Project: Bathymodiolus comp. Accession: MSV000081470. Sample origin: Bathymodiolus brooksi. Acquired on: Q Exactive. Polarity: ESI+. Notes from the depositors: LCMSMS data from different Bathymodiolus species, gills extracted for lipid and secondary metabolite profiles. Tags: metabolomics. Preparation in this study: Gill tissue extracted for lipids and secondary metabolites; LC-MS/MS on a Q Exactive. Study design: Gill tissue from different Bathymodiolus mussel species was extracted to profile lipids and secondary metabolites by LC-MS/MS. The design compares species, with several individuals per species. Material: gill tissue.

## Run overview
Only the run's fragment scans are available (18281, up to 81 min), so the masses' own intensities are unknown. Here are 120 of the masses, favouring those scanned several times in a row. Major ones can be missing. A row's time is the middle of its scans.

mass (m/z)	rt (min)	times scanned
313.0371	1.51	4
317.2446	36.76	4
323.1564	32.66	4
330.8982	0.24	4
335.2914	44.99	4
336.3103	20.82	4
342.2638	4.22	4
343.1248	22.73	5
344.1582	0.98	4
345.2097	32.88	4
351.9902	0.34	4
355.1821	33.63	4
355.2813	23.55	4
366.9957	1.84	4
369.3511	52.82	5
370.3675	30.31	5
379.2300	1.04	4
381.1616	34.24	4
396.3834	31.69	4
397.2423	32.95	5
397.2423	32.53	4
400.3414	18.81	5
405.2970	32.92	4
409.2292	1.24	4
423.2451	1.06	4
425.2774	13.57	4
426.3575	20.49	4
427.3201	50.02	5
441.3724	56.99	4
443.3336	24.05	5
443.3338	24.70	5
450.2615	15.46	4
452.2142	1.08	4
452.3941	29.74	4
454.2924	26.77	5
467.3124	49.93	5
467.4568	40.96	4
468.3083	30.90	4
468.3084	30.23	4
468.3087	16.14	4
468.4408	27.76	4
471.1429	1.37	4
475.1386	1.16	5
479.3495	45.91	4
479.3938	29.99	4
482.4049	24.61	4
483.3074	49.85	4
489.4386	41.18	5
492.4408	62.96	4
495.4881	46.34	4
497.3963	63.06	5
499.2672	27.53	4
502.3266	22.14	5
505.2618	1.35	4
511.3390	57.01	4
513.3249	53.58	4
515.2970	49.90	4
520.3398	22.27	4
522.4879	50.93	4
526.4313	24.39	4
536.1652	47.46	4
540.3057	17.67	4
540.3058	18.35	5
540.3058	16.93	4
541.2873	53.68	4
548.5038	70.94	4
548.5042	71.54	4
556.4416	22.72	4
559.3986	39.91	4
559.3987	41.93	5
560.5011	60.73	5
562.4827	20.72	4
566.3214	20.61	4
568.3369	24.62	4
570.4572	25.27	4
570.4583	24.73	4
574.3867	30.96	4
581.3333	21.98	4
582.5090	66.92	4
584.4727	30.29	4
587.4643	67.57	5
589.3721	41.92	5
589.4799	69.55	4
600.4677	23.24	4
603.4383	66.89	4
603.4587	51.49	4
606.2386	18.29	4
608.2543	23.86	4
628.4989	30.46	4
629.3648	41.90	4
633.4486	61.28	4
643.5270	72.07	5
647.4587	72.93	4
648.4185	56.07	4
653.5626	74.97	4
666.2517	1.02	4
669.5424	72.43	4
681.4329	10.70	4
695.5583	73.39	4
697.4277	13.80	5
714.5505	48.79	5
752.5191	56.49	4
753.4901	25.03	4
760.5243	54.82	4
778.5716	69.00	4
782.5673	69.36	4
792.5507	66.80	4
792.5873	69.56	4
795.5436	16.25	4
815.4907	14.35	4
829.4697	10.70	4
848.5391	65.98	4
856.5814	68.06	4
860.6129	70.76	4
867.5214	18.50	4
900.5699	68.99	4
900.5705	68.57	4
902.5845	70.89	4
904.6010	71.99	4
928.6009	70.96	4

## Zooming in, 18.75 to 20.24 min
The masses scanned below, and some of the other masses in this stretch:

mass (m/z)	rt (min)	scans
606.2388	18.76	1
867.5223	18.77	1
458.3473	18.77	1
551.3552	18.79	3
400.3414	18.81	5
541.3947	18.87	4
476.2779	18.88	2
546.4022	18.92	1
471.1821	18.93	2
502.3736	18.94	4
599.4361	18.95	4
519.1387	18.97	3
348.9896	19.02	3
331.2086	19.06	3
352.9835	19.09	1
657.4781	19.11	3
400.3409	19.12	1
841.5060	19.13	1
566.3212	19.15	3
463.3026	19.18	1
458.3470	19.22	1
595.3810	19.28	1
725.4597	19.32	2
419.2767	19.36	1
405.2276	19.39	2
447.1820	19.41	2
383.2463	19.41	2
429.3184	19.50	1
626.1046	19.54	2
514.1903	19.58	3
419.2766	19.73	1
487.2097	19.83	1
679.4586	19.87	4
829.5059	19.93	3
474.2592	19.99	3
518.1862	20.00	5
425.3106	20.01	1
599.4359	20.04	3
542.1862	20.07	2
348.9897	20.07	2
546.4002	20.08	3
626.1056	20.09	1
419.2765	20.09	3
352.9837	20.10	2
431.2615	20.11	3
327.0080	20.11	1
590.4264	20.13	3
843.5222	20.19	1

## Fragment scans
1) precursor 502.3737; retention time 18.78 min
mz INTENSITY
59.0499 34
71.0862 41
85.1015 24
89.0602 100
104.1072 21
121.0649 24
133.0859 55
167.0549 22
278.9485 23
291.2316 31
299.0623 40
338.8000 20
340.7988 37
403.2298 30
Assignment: The ion is C27H52NO7+. (p = 0.97).
Annotated peaks:
167.0549 C5H11O6+
121.0649 C8H9O+
85.1015 C6H13+
71.0862 C5H11+
59.0499 C3H7O+

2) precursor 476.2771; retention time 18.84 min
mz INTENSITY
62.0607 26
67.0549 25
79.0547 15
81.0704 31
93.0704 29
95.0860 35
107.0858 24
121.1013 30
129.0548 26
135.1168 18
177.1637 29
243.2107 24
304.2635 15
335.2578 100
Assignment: [M+H]+ of LPE 18:3, C23H42NO7P (rule-based lipid annotation).
Annotated peaks:
304.2635 C20H34NO+ (C3H9O6P lost)
243.2107 C18H27+
177.1637 C13H21+
135.1168 C10H15+
129.0548 C6H9O3+
121.1013 C9H13+
107.0858 C8H11+
95.0860 C7H11+
93.0704 C7H9+
81.0704 C6H9+
79.0547 C6H7+
67.0549 C5H7+
62.0607 C2H8NO+

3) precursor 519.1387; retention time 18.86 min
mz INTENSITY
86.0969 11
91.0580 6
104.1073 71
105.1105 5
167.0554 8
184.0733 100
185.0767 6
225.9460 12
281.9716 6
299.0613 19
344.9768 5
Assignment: Reads as metal adduct ion. (p = 0.97)

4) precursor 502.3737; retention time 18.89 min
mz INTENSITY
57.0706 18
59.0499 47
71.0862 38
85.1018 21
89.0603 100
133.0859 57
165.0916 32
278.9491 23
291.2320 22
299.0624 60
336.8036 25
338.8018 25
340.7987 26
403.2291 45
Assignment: Likely formula C27H48O7 ([M+NH4]+, ion C27H52NO7+). (p = 0.97).
Chance of each structure for C27H48O7 [M+NH4]+:
CCCCCCCCCc1ccc(OCCOCCOCCOCCOCCOCCO)cc1 0.43
CCCCCCC(C)(C)c1ccc(OCCOCCOCCOCCOCCOCCO)cc1 0.05
CCCCCCCCCc1ccccc1OCCOCCOCCOCCOCCOCCO 0.05
other 0.47
Annotated peaks:
165.0916 C10H13O2+
85.1018 C6H13+
71.0862 C5H11+
59.0499 C3H7O+
57.0706 C4H9+

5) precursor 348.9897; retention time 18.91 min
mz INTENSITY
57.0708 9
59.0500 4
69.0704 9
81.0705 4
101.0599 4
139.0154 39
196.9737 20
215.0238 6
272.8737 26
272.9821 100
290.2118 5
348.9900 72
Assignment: Likely Tris(1-chloro-2-propyl)phosphate, CC(CCl)OP(=O)(OC(C)CCl)OC(C)CCl or a close isomer (C9H18Cl3O4P, [M+Na]+). (p = 0.80).
Chance of each structure for C9H18Cl3O4P [M+Na]+:
Tris(1-chloro-2-propyl)phosphate, CC(CCl)OP(=O)(OC(C)CCl)OC(C)CCl 0.47
Tris(3-chloropropyl) phosphate, O=P(OCCCCl)(OCCCCl)OCCCCl 0.09
Tris(2-chloropropyl) phosphate, CC(Cl)COP(=O)(OCC(C)Cl)OCC(C)Cl 0.06
bis(1-chloropropan-2-yl) 2-chloropropyl phosphate, CC(Cl)COP(=O)(OC(C)CCl)OC(C)CCl 0.05
other 0.33
Annotated peaks:
348.9900 C9H18Cl3NaO4P+ (precursor)
196.9737 C3H8ClNaO4P+ (C6H10Cl2 lost)
81.0705 C6H9+
69.0704 C5H9+
59.0500 C3H7O+
57.0708 C4H9+

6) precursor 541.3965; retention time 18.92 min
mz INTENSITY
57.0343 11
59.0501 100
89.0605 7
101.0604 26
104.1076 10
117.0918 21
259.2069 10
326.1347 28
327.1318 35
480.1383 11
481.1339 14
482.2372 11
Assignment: [M+H]+ of C27H56O10; best candidate, uncertain: PPG (9), CC(O)COC(C)COC(C)COC(C)COC(C)COC(C)COC(C)COC(C)COC(C)CO. (p = 0.70).
Chance of each structure for C27H56O10 [M+H]+:
PPG (9), CC(O)COC(C)COC(C)COC(C)COC(C)COC(C)COC(C)COC(C)COC(C)CO 0.70
other 0.30
Annotated peaks:
259.2069 C18H27O+
117.0918 C6H13O2+
101.0604 C5H9O2+
89.0605 C4H9O2+
59.0501 C3H7O+
57.0343 C3H5O+

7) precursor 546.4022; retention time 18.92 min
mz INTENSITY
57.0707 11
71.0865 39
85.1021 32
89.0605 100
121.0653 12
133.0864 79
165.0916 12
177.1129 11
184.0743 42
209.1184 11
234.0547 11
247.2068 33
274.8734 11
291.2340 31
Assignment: By mass alone: 165.0916 C10H13O2+, 133.0864 C6H13O3+, 121.0653 C8H9O+. Commonly read as 133.0864 (polyethylene glycol unit), though other structures fit. Formula: undetermined. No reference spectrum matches.

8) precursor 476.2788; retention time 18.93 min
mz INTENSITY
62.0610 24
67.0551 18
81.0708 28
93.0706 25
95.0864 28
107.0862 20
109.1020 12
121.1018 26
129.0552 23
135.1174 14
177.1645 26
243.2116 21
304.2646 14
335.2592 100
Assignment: Fragments are those of a lysophosphatidylethanolamine. Mass fits LPE 18:3, C23H42NO7P, as [M+H]+.
Annotated peaks:
335.2592 C21H35O3+ (C2H8NO4P lost)
304.2646 C20H34NO+ (C3H9O6P lost)
243.2116 C18H27+
177.1645 C13H21+
135.1174 C10H15+
129.0552 C6H9O3+
121.1018 C9H13+
109.1020 C8H13+
107.0862 C8H11+
95.0864 C7H11+
93.0706 C7H9+
81.0708 C6H9+
67.0551 C5H7+
62.0610 C2H8NO+

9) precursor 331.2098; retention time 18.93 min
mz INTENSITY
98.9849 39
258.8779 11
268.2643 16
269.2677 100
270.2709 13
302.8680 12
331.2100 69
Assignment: Ion formula probably C15H32NaO6+. This ion alone may not settle the call. Some main peaks are unassigned, so the spectrum may be mixed.

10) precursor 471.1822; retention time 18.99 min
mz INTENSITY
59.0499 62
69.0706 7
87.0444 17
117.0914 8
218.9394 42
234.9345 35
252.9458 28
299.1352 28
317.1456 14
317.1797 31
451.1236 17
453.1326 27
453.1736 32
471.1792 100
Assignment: Precursor loses H2O to 453.1736. By mass alone: 117.0914 C6H13O2+, 87.0444 C4H7O2+, 69.0706 C5H9+. Formula: undetermined. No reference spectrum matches.

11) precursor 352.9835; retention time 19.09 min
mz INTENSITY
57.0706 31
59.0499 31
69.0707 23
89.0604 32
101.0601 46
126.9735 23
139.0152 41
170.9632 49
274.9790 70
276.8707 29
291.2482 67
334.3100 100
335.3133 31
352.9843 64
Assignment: By mass alone: 101.0601 C5H9O2+, 89.0604 C4H9O2+. Commonly read as 89.0604 (polyethylene glycol unit), though other structures fit. Formula: undetermined. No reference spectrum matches.

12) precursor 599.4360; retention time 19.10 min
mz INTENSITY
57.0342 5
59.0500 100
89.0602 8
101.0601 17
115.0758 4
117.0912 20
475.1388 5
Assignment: [M+H]+ of C30H62O11; a weak lead is CC(O)COC(C)COC(C)COC(C)COC(C)COCC(C)OCC(C)OCC(C)OCC(C)OCC(C)O or something close to it. (p = 0.52).
Annotated peaks:
117.0912 C6H13O2+
115.0758 C6H11O2+
101.0601 C5H9O2+
89.0602 C4H9O2+
59.0500 C3H7O+
57.0342 C3H5O+

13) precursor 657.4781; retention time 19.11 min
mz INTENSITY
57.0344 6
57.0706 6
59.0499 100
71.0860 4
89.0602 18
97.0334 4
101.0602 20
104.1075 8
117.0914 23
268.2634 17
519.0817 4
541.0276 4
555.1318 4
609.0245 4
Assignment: [M+H]+ of C33H68O12; best candidate, uncertain: PPG (11), CC(O)COC(C)COC(C)COC(C)COC(C)COC(C)COC(C)COC(C)COC(C)COC(C)COC(C)CO. (p = 0.67).
Chance of each structure for C33H68O12 [M+H]+:
PPG (11), CC(O)COC(C)COC(C)COC(C)COC(C)COC(C)COC(C)COC(C)COC(C)COC(C)COC(C)CO 0.67
other 0.33
Annotated peaks:
117.0914 C6H13O2+
101.0602 C5H9O2+
89.0602 C4H9O2+
71.0860 C5H11+
59.0499 C3H7O+
57.0706 C4H9+
57.0344 C3H5O+

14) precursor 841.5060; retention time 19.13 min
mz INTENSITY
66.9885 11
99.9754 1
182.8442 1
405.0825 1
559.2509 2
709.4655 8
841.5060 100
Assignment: Ion formula probably C46H74NaO12+.

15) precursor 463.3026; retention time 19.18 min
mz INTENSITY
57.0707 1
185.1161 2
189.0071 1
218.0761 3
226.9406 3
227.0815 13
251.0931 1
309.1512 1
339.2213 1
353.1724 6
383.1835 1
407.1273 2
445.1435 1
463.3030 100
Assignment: The ion is C25H44NaO6+. This ion alone may not settle the call.

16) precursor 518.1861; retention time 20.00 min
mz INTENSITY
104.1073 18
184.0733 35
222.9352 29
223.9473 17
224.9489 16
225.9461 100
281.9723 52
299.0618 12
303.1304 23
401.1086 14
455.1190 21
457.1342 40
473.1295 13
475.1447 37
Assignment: Precursor loses C2H7N to 473.1295. By mass alone: 104.1073 C5H14NO+. Commonly read as 104.1073 (choline), though other structures fit. Formula: undetermined. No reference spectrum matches.

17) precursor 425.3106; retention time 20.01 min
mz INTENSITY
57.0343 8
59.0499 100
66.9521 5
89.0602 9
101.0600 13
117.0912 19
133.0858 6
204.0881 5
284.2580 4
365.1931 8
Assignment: Likely PPG (7), CC(O)COC(C)COC(C)COC(C)COC(C)COC(C)COC(C)CO (C21H44O8, [M+H]+). (p = 0.70).
Chance of each structure for C21H44O8 [M+H]+:
PPG (7), CC(O)COC(C)COC(C)COC(C)COC(C)COC(C)COC(C)CO 0.70
other 0.30
Annotated peaks:
133.0858 C6H13O3+
117.0912 C6H13O2+
101.0600 C5H9O2+
89.0602 C4H9O2+ (*COC(C)CO)
59.0499 C3H7O+
57.0343 C3H5O+

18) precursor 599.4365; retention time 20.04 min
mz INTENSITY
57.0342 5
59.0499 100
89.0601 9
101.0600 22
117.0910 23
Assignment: [M+H]+ of C30H62O11; a weak lead is CC(O)COC(C)COC(C)COC(C)COC(C)COCC(C)OCC(C)OCC(C)OCC(C)OCC(C)O or something close to it. (p = 0.52).
Annotated peaks:
117.0910 C6H13O2+
101.0600 C5H9O2+
89.0601 C4H9O2+
59.0499 C3H7O+
57.0342 C3H5O+

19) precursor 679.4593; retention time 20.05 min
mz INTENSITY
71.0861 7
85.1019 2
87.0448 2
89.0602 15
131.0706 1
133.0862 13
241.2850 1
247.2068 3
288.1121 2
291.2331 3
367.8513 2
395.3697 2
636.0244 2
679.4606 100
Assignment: [M+Na]+ of C33H68O12; best candidate, uncertain: PPG (11), CC(O)COC(C)COC(C)COC(C)COC(C)COC(C)COC(C)COC(C)COC(C)COC(C)COC(C)CO. This ion alone may not settle the call. (p = 0.63).
Annotated peaks:
679.4606 C33H68NaO12+ (precursor)
291.2331 C19H31O2+
247.2068 C17H27O+
133.0862 C6H13O3+
131.0706 C6H11O3+
89.0602 C4H9O2+
87.0448 C4H7O2+
85.1019 C6H13+
71.0861 C5H11+

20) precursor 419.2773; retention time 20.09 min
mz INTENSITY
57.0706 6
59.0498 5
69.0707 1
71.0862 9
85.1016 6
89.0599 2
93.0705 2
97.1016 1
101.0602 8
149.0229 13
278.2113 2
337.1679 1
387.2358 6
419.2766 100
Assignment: By mass alone: 101.0602 C5H9O2+, 97.1016 C7H13+, 93.0705 C7H9+, 89.0599 C4H9O2+, 85.1016 C6H13+, 71.0862 C5H11+, 59.0498 C3H7O+. Formula: undetermined. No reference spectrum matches.

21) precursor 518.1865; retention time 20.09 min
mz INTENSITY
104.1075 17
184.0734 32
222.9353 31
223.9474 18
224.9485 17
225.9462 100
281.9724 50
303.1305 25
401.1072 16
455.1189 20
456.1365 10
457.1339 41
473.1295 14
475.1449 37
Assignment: Precursor loses C2H7N to 473.1295. By mass alone: 104.1075 C5H14NO+. Commonly read as 104.1075 (choline), though other structures fit. Formula: undetermined. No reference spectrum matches.

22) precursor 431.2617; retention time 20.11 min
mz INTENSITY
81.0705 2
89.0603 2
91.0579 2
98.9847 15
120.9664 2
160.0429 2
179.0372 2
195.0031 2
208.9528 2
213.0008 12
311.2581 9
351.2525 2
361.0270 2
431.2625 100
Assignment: Likely formula C20H40O8 ([M+Na]+, ion C20H40NaO8+). This ion alone may not settle the call. (p = 0.85).
Annotated peaks:
431.2625 C20H40NaO8+ (precursor)
351.2525 C19H36NaO4+ (CH4O4 lost)
311.2581 C19H35O3+
89.0603 C4H9O2+
81.0705 C6H9+

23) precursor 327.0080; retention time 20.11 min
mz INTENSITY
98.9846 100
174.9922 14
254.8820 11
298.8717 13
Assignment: Ion formula probably C9H19Cl3O4P+.

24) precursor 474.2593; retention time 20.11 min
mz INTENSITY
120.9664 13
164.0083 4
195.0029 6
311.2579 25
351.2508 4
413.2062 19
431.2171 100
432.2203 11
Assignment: Tentatively the lipid LPE 16:1 (C21H42NO7P, [M+Na]+). (p = 0.52).
Annotated peaks:
431.2171 C19H37NaO7P+ (C2H5N lost)
413.2062 C19H35NaO6P+ (C2H7NO lost)
351.2508 C19H36NaO4+ (C2H6NO3P lost)
311.2579 C19H35O3+ (C2H7NNaO4P lost)
195.0029 C3H9NaO6P+
164.0083 C2H8NNaO4P+

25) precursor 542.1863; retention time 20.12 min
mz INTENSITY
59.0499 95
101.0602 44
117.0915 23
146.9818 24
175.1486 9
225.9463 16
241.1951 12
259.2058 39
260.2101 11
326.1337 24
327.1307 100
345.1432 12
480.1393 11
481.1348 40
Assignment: By mass alone: 117.0915 C6H13O2+, 101.0602 C5H9O2+. Formula: undetermined. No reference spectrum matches.

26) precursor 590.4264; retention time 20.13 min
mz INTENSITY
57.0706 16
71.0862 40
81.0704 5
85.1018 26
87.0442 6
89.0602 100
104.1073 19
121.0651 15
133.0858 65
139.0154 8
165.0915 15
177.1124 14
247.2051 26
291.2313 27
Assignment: [M+NH4]+ of C31H56O9; a weak lead is CCCCCCCCCc1ccc(OCCOCCOCCOCCOCCOCCOCCOCCO)cc1 or something close to it. (p = 0.53). Class: Phenol ethers.
Chance of each structure for C31H56O9 [M+NH4]+:
CCCCCCCCCc1ccc(OCCOCCOCCOCCOCCOCCOCCOCCO)cc1 0.42
CCCCCCC(C)(C)c1ccc(OCCOCCOCCOCCOCCOCCOCCOCCO)cc1 0.07
CCC(C)CCC(CC)c1ccc(OCCOCCOCCOCCOCCOCCOCCOCCO)cc1 0.03
other 0.48
Annotated peaks:
165.0915 C10H13O2+
121.0651 C8H9O+
87.0442 C4H7O2+
85.1018 C6H13+
81.0704 C6H9+
71.0862 C5H11+
57.0706 C4H9+

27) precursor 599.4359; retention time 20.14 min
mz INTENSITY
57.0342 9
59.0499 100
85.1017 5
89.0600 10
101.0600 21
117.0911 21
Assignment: [M+H]+ of C30H62O11; a weak lead is CC(O)COC(C)COC(C)COC(C)COC(C)COCC(C)OCC(C)OCC(C)OCC(C)OCC(C)O or something close to it. (p = 0.52).
Annotated peaks:
117.0911 C6H13O2+
101.0600 C5H9O2+
89.0600 C4H9O2+
85.1017 C6H13+
59.0499 C3H7O+
57.0342 C3H5O+

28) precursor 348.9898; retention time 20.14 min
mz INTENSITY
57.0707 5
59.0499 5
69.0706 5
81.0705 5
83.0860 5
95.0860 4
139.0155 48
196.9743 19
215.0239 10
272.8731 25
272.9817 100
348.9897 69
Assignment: The ion is C9H18Cl3NaO4P+.

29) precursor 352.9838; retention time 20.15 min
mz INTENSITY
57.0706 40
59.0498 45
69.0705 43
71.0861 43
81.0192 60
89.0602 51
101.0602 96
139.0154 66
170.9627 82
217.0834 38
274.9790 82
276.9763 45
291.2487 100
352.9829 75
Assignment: By mass alone: 101.0602 C5H9O2+, 89.0602 C4H9O2+, 71.0861 C5H11+, 69.0705 C5H9+, 59.0498 C3H7O+. Commonly read as 89.0602 (polyethylene glycol unit), though other structures fit. Formula: undetermined. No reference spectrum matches.

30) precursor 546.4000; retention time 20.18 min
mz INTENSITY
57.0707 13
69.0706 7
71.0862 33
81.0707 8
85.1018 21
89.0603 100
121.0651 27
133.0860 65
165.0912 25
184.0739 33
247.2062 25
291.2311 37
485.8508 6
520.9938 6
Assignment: By mass alone: 133.0860 C6H13O3+, 121.0651 C8H9O+, 89.0603 C4H9O2+, 85.1018 C6H13+, 71.0862 C5H11+, 69.0706 C5H9+. Commonly read as 133.0860 (polyethylene glycol unit), 89.0603 (polyethylene glycol unit), though other structures fit. Formula: undetermined. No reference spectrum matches.

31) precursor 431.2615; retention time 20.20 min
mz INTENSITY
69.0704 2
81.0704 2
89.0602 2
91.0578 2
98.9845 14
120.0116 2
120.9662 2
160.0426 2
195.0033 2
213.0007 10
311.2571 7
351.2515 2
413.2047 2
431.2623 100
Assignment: Likely formula C20H40O8 ([M+Na]+, ion C20H40NaO8+). This ion alone may not settle the call. (p = 0.80).
Annotated peaks:
431.2623 C20H40NaO8+ (precursor)
351.2515 C19H36NaO4+ (CH4O4 lost)
311.2571 C17H36NaO3+ (C3H4O5 lost)
89.0602 C4H9O2+
81.0704 C6H9+
69.0704 C5H9+

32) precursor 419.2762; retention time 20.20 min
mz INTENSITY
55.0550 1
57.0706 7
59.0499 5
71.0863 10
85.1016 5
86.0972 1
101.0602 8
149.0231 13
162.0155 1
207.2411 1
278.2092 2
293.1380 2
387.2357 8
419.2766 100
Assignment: By mass alone: 101.0602 C5H9O2+, 86.0972 C5H12N+, 85.1016 C6H13+. Formula: undetermined. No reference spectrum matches.

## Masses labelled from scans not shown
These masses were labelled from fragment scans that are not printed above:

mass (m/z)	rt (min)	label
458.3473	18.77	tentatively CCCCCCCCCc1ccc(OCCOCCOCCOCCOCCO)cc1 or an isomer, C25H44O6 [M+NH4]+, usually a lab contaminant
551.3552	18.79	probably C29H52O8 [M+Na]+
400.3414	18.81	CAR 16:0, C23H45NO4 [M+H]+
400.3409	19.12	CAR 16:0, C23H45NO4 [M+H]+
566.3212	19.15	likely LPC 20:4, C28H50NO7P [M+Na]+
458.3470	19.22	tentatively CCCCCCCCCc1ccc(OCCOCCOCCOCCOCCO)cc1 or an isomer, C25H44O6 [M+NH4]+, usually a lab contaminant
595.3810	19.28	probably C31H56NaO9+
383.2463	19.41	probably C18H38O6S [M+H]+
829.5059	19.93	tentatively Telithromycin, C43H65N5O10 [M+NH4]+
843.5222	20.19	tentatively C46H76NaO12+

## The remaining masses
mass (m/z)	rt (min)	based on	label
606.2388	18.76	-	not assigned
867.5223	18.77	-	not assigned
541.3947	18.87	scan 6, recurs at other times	tentatively PPG (9), C27H56O10 [M+H]+, usually a lab contaminant (perhaps background, or a peak's tail)
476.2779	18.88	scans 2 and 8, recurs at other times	LPE 18:3, C23H42NO7P [M+H]+ (perhaps background, or a peak's tail)
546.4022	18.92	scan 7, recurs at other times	not assigned (perhaps background, or a peak's tail)
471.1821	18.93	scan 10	not assigned
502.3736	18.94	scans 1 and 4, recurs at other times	probably C27H48O7 [M+NH4]+ (perhaps background, or a peak's tail)
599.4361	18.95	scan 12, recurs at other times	tentatively CC(O)COC(C)COC(C)COC(C)COC(C)COCC(C)OCC(C)OCC(C)OCC(C)OCC(C)O or an isomer, C30H62O11 [M+H]+, usually a lab contaminant (perhaps background, or a peak's tail)
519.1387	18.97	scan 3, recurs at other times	probably a metal adduct ion (perhaps background, or a peak's tail)
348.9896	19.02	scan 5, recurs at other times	likely Tris(1-chloro-2-propyl)phosphate or an isomer, C9H18Cl3O4P [M+Na]+, usually a lab contaminant (perhaps background, or a peak's tail)
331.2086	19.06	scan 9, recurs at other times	tentatively C15H32NaO6+ (the spectrum may be mixed) (perhaps background, or a peak's tail)
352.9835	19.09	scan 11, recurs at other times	not assigned (perhaps background, or a peak's tail)
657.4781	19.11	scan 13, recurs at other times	tentatively PPG (11), C33H68O12 [M+H]+, usually a lab contaminant (perhaps background, or a peak's tail)
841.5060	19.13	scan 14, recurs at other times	tentatively C46H74NaO12+ (perhaps background, or a peak's tail)
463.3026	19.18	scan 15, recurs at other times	probably C25H44NaO6+ (perhaps background, or a peak's tail)
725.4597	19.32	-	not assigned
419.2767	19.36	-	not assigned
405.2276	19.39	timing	probably [M+Na]+ of the molecule that gives 383.2463 (C18H38O6S)
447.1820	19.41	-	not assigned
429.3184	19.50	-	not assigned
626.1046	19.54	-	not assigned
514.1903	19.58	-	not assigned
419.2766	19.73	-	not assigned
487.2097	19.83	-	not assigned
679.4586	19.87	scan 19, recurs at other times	tentatively PPG (11), C33H68O12 [M+Na]+, usually a lab contaminant (perhaps background, or a peak's tail)
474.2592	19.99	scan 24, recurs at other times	tentatively LPE 16:1, C21H42NO7P [M+Na]+ (perhaps background, or a peak's tail)
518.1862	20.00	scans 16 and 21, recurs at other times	not assigned (perhaps background, or a peak's tail)
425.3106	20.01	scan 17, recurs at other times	likely PPG (7), C21H44O8 [M+H]+, usually a lab contaminant (perhaps background, or a peak's tail)
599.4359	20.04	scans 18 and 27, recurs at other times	tentatively CC(O)COC(C)COC(C)COC(C)COC(C)COCC(C)OCC(C)OCC(C)OCC(C)OCC(C)O or an isomer, C30H62O11 [M+H]+, usually a lab contaminant (perhaps background, or a peak's tail)
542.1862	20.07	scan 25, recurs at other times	not assigned (perhaps background, or a peak's tail)
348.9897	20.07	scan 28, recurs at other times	probably C9H18Cl3NaO4P+ (perhaps background, or a peak's tail)
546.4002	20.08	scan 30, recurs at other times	not assigned (perhaps background, or a peak's tail)
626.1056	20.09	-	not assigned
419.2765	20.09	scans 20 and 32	not assigned
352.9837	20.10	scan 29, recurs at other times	not assigned (perhaps background, or a peak's tail)
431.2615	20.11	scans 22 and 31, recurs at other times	probably C20H40O8 [M+Na]+ (perhaps background, or a peak's tail)
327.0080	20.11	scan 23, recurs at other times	tentatively C9H19Cl3O4P+ (perhaps background, or a peak's tail)
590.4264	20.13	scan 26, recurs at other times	tentatively CCCCCCCCCc1ccc(OCCOCCOCCOCCOCCOCCOCCOCCO)cc1 or an isomer, C31H56O9 [M+NH4]+, usually a lab contaminant (perhaps background, or a peak's tail)

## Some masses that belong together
- At 19.41 min, 2 masses probably come from one molecule, C18H38O6S: 383.2463 [M+H]+ and 405.2276 [M+Na]+.